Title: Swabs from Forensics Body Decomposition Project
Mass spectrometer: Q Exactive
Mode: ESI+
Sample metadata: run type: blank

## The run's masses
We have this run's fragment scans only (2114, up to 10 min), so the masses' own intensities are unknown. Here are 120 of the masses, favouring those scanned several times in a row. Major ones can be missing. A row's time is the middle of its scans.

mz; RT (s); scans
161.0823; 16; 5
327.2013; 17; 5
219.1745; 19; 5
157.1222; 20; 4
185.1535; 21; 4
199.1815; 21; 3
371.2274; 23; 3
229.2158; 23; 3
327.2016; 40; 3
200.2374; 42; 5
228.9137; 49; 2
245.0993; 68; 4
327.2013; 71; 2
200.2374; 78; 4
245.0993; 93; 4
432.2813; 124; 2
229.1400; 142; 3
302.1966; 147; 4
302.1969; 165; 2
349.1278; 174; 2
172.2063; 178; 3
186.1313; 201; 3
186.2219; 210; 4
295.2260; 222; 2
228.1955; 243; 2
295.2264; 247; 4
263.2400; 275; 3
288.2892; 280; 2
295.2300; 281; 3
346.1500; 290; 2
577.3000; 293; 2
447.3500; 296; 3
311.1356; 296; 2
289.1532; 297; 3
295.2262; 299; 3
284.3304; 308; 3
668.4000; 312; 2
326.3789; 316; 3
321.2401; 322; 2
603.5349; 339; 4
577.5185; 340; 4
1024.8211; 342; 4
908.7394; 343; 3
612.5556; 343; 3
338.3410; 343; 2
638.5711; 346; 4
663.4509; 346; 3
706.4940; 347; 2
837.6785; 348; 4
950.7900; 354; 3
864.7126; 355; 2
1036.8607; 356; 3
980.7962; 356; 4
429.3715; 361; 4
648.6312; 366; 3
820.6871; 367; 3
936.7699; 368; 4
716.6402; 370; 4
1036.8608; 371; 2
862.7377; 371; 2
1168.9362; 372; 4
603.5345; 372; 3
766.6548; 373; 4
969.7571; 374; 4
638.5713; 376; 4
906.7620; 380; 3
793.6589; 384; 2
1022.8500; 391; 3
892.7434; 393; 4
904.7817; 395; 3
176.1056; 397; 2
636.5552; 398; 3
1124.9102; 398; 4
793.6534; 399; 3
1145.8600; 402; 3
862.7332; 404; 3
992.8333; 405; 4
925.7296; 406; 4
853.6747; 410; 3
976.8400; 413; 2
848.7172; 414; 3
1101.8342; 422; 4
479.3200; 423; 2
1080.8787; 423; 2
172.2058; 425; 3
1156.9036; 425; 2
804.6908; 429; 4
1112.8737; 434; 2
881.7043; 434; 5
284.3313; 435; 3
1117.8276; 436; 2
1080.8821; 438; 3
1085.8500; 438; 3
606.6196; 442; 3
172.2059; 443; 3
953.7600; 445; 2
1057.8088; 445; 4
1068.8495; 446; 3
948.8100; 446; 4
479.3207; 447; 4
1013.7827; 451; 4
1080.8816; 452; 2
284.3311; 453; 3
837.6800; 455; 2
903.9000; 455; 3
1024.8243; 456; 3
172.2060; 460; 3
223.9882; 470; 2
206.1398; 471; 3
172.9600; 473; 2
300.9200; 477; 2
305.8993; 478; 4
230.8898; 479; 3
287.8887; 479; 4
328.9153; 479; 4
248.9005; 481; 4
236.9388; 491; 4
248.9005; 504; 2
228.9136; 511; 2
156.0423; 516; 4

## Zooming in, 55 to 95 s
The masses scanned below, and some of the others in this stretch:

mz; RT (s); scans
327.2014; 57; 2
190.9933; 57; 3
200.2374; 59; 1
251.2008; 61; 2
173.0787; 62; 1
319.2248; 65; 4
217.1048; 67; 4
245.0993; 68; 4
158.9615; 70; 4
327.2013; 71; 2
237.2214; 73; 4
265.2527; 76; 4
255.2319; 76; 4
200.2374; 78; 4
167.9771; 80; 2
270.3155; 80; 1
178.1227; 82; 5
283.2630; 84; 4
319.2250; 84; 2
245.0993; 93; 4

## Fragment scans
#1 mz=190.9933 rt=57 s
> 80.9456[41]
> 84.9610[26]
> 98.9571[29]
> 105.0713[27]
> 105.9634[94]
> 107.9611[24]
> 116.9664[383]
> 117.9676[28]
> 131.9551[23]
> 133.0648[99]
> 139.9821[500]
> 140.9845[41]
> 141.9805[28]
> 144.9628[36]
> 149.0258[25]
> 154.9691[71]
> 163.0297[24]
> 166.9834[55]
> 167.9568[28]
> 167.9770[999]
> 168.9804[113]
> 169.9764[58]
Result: Reads as inorganic or metal-containing ion.

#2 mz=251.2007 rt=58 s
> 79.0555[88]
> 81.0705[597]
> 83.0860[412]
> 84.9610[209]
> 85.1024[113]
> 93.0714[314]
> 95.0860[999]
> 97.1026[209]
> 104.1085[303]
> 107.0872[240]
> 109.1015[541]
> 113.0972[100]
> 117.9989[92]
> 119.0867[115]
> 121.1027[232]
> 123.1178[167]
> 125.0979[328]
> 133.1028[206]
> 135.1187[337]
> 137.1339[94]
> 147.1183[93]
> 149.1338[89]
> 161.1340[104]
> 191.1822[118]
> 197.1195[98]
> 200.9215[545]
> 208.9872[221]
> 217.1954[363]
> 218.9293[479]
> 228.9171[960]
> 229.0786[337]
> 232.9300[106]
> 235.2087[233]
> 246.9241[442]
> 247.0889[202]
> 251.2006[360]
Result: Low-mass fragments fit 161.1340 C12H17+, 149.1338 C11H17+, 147.1183 C11H15+, 137.1339 C10H17+, 133.1028 C10H13+, 123.1178 C9H15+, 121.1027 C9H13+, 119.0867 C9H11+, 113.0972 C7H13O+, 109.1015 C8H13+, 97.1026 C7H13+, 95.0860 C7H11+, 93.0714 C7H9+, 85.1024 C6H13+, 83.0860 C6H11+, 81.0705 C6H9+, 79.0555 C6H7+.

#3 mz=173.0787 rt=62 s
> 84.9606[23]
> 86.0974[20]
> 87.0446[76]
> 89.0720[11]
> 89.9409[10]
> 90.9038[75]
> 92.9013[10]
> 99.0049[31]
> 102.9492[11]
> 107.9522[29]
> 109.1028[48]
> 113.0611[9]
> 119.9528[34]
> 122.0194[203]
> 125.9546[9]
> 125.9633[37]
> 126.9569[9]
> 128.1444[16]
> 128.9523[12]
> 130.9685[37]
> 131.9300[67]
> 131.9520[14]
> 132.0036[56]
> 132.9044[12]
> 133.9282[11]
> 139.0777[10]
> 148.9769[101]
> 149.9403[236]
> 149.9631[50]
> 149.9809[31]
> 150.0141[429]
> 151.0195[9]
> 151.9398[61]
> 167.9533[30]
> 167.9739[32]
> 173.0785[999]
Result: Ion formula probably C6H14NaO4+. The call may need more than this one scan.

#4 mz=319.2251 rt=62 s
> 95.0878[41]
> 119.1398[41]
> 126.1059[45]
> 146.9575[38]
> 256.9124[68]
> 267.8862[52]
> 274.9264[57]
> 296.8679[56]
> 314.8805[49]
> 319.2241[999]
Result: Ion formula C18H32NaO3+; adduct and structure open. Another ion of the same compound would help confirm this.

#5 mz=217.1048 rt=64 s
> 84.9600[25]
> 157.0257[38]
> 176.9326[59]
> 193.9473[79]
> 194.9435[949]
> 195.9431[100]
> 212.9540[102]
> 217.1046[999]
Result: Reads as inorganic or metal-containing ion.

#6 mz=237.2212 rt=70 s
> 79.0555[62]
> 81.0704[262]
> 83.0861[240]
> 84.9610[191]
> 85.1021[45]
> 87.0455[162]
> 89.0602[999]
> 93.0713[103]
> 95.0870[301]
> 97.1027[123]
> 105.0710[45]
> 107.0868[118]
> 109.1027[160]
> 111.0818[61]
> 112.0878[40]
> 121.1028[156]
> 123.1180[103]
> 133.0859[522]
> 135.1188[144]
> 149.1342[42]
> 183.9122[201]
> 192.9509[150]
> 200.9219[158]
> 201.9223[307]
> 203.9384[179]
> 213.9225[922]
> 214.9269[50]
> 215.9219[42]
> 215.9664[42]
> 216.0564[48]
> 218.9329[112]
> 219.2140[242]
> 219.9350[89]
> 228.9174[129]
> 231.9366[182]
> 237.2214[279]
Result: Ion formula probably C16H29O+. Much of the strong signal is not assigned to this ion.

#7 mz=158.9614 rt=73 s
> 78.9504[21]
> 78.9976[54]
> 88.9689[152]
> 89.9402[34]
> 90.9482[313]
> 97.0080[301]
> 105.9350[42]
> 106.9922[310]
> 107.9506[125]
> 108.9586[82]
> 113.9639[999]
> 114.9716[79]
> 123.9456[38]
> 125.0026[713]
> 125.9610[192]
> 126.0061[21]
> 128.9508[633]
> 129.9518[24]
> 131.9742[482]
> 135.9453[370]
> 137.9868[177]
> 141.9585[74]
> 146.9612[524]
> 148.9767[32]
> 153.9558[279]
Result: Reads as salt cluster ion.

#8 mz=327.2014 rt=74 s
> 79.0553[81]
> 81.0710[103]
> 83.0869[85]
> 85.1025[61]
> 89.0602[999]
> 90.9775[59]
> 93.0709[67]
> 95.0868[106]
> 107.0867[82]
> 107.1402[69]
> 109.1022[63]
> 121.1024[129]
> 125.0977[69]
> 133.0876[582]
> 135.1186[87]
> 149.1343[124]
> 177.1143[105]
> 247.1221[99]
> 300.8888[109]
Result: Tentatively heptaethylene glycol, OCCOCCOCCOCCOCCOCCOCCO (C14H30O8, [M+H]+). Likely class: Organooxygen compounds.
Candidates for C14H30O8 [M+H]+, with the chance of each:
heptaethylene glycol, OCCOCCOCCOCCOCCOCCOCCO (0.67)
none of these (0.33)
Assigned peaks:
125.0977 C8H13O+
121.1024 C9H13+
109.1022 C8H13+
107.0867 C8H11+
95.0868 C7H11+
93.0709 C7H9+
89.0602 C4H9O2+
85.1025 C6H13+
83.0869 C6H11+
81.0710 C6H9+
79.0553 C6H7+

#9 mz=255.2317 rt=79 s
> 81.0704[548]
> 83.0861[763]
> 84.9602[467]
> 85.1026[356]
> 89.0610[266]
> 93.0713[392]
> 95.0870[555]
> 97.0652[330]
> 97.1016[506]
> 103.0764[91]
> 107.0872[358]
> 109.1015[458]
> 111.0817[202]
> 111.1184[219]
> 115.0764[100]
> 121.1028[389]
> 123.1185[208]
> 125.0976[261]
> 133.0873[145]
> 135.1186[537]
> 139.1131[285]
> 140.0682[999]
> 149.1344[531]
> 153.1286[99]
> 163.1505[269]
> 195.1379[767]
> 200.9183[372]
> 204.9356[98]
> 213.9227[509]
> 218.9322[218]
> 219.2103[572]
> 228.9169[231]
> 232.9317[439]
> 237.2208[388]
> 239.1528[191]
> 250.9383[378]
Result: Ion formula C16H31O2+; adduct and structure open.
Assigned peaks:
237.2208 C16H29O+ (H2O lost)
219.2103 C16H27+ (2 H2O lost)
153.1286 C10H17O+
139.1131 C9H15O+
125.0976 C8H13O+
123.1185 C9H15+
121.1028 C9H13+
115.0764 C6H11O2+
111.1184 C8H15+
111.0817 C7H11O+
109.1015 C8H13+
103.0764 C5H11O2+
97.1016 C7H13+
97.0652 C6H9O+
95.0870 C7H11+
93.0713 C7H9+
85.1026 C6H13+
83.0861 C6H11+
81.0704 C6H9+

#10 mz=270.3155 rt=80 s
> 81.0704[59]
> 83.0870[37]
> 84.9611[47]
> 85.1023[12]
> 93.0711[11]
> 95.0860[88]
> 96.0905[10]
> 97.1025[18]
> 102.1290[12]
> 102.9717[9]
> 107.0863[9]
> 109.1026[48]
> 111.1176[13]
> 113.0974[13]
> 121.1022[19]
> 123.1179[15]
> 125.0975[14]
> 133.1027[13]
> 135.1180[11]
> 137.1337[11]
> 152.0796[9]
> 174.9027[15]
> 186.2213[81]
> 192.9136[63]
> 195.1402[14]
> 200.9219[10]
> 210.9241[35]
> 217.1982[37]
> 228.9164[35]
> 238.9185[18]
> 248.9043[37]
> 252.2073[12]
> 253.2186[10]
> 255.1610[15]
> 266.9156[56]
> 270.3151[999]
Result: Ion formula C18H40N+; adduct and structure open.

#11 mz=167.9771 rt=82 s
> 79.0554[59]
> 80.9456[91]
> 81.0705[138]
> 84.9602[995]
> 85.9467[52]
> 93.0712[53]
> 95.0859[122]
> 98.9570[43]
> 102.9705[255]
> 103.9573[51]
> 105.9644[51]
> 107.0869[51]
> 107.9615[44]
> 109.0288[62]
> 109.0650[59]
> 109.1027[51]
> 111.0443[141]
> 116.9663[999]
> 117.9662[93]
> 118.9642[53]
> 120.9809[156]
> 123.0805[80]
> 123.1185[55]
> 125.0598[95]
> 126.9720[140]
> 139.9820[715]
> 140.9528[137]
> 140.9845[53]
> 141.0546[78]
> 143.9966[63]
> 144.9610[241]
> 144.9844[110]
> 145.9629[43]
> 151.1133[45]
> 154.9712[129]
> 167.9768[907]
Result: Reads as inorganic or metal-containing ion.

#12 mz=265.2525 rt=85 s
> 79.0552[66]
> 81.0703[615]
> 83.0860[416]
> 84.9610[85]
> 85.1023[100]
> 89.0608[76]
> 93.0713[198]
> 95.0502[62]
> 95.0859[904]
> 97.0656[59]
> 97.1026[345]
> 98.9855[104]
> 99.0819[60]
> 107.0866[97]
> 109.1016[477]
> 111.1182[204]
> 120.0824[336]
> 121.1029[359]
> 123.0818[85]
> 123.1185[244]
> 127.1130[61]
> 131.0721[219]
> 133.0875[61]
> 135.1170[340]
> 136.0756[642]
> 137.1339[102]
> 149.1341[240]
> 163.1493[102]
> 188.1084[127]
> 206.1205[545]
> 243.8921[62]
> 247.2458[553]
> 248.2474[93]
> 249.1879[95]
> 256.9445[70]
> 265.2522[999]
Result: Low-mass fragments fit 163.1493 C12H19+, 149.1341 C11H17+, 137.1339 C10H17+, 135.1170 C10H15+, 127.1130 C8H15O+, 123.1185 C9H15+, 123.0818 C8H11O+, 121.1029 C9H13+, 111.1182 C8H15+, 109.1016 C8H13+, 107.0866 C8H11+, 99.0819 C6H11O+, 97.1026 C7H13+, 95.0859 C7H11+, 95.0502 C6H7O+, 93.0713 C7H9+, 85.1023 C6H13+, 83.0860 C6H11+, 81.0703 C6H9+, 79.0552 C6H7+.

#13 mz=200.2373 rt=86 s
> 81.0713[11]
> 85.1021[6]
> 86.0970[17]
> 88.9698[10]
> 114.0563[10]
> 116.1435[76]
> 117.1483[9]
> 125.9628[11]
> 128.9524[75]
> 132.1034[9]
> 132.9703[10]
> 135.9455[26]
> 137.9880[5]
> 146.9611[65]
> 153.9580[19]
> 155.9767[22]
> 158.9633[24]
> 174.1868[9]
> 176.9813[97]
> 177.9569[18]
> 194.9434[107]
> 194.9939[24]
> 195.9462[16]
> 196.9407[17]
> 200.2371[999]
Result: Reads as inorganic or metal-containing ion.

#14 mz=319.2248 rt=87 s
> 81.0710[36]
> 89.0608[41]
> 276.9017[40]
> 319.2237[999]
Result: Ion formula C18H32NaO3+; adduct and structure open. Another ion of the same compound would help confirm this.
Assigned peaks:
319.2237 C18H32NaO3+ (precursor)
81.0710 C6H9+

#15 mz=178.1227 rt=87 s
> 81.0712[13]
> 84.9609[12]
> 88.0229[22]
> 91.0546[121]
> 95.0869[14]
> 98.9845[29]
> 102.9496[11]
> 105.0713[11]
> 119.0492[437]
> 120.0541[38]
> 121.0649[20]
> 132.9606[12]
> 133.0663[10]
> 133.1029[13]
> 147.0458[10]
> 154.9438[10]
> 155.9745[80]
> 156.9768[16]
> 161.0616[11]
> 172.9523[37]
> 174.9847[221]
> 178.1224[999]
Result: Ion formula C11H16NO+; adduct and structure open.
Assigned peaks:
178.1224 C11H16NO+ (precursor)
121.0649 C8H9O+ (C3H7N lost)
119.0492 C8H7O+ (C3H9N lost)
91.0546 C7H7+ (C4H9NO lost)

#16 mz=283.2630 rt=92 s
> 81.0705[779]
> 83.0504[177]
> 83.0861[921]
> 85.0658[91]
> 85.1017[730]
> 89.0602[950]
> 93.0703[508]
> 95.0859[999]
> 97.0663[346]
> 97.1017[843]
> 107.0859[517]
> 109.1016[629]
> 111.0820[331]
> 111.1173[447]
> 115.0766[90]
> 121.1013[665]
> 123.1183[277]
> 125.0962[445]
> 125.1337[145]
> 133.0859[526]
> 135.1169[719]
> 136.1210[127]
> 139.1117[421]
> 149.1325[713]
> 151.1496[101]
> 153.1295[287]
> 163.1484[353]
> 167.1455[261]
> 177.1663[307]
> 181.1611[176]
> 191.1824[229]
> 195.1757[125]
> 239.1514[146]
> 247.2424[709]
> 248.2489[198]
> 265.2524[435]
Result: Ion formula C18H35O2+; adduct and structure open.
Assigned peaks:
265.2524 C18H33O+ (H2O lost)
247.2424 C18H31+ (2 H2O lost)
195.1757 C13H23O+ (C5H12O lost)
151.1496 C11H19+
149.1325 C11H17+
139.1117 C9H15O+
135.1169 C10H15+
125.1337 C9H17+
125.0962 C8H13O+
123.1183 C9H15+
121.1013 C9H13+
115.0766 C6H11O2+
111.1173 C8H15+
111.0820 C7H11O+
109.1016 C8H13+
107.0859 C8H11+
97.1017 C7H13+
97.0663 C6H9O+
95.0859 C7H11+
93.0703 C7H9+
85.1017 C6H13+
85.0658 C5H9O+
83.0861 C6H11+
83.0504 C5H7O+
81.0705 C6H9+

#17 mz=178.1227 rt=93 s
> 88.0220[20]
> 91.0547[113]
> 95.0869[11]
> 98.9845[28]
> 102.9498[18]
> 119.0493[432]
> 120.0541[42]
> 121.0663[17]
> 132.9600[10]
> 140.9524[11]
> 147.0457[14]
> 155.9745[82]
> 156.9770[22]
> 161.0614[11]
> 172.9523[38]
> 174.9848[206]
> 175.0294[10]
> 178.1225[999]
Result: Ion formula C11H16NO+; adduct and structure open.
Assigned peaks:
178.1225 C11H16NO+ (precursor)
119.0493 C8H7O+ (C3H9N lost)
91.0547 C7H7+ (C4H9NO lost)

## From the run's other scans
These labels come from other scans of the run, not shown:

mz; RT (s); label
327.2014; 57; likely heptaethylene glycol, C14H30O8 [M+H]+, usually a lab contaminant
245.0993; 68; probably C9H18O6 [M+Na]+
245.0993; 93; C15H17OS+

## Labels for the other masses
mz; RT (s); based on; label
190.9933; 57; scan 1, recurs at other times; probably an inorganic or metal-containing ion (perhaps background, or a peak's tail)
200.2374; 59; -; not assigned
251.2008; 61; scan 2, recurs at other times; not assigned (perhaps background, or a peak's tail)
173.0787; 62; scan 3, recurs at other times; tentatively C6H14NaO4+ (perhaps background, or a peak's tail)
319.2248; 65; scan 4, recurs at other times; probably C18H32NaO3+ (perhaps background, or a peak's tail)
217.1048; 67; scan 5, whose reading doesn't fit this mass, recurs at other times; not assigned (perhaps background, or a peak's tail)
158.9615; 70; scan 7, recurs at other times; probably a salt cluster ion (perhaps background, or a peak's tail)
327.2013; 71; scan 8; tentatively heptaethylene glycol, C14H30O8 [M+H]+, usually a lab contaminant
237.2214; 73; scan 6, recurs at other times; tentatively C16H29O+ (the spectrum may be mixed) (perhaps background, or a peak's tail)
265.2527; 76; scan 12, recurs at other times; not assigned (perhaps background, or a peak's tail)
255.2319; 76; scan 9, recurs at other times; C16H31O2+ (perhaps background, or a peak's tail)
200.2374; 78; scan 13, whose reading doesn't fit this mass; not assigned
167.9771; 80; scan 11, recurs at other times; probably an inorganic or metal-containing ion (perhaps background, or a peak's tail)
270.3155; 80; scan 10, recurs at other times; probably C18H40N+ (perhaps background, or a peak's tail)
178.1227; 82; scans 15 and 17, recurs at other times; C11H16NO+ (perhaps background, or a peak's tail)
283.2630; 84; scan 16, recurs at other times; C18H35O2+ (perhaps background, or a peak's tail)
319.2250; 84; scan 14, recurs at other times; probably C18H32NaO3+ (perhaps background, or a peak's tail)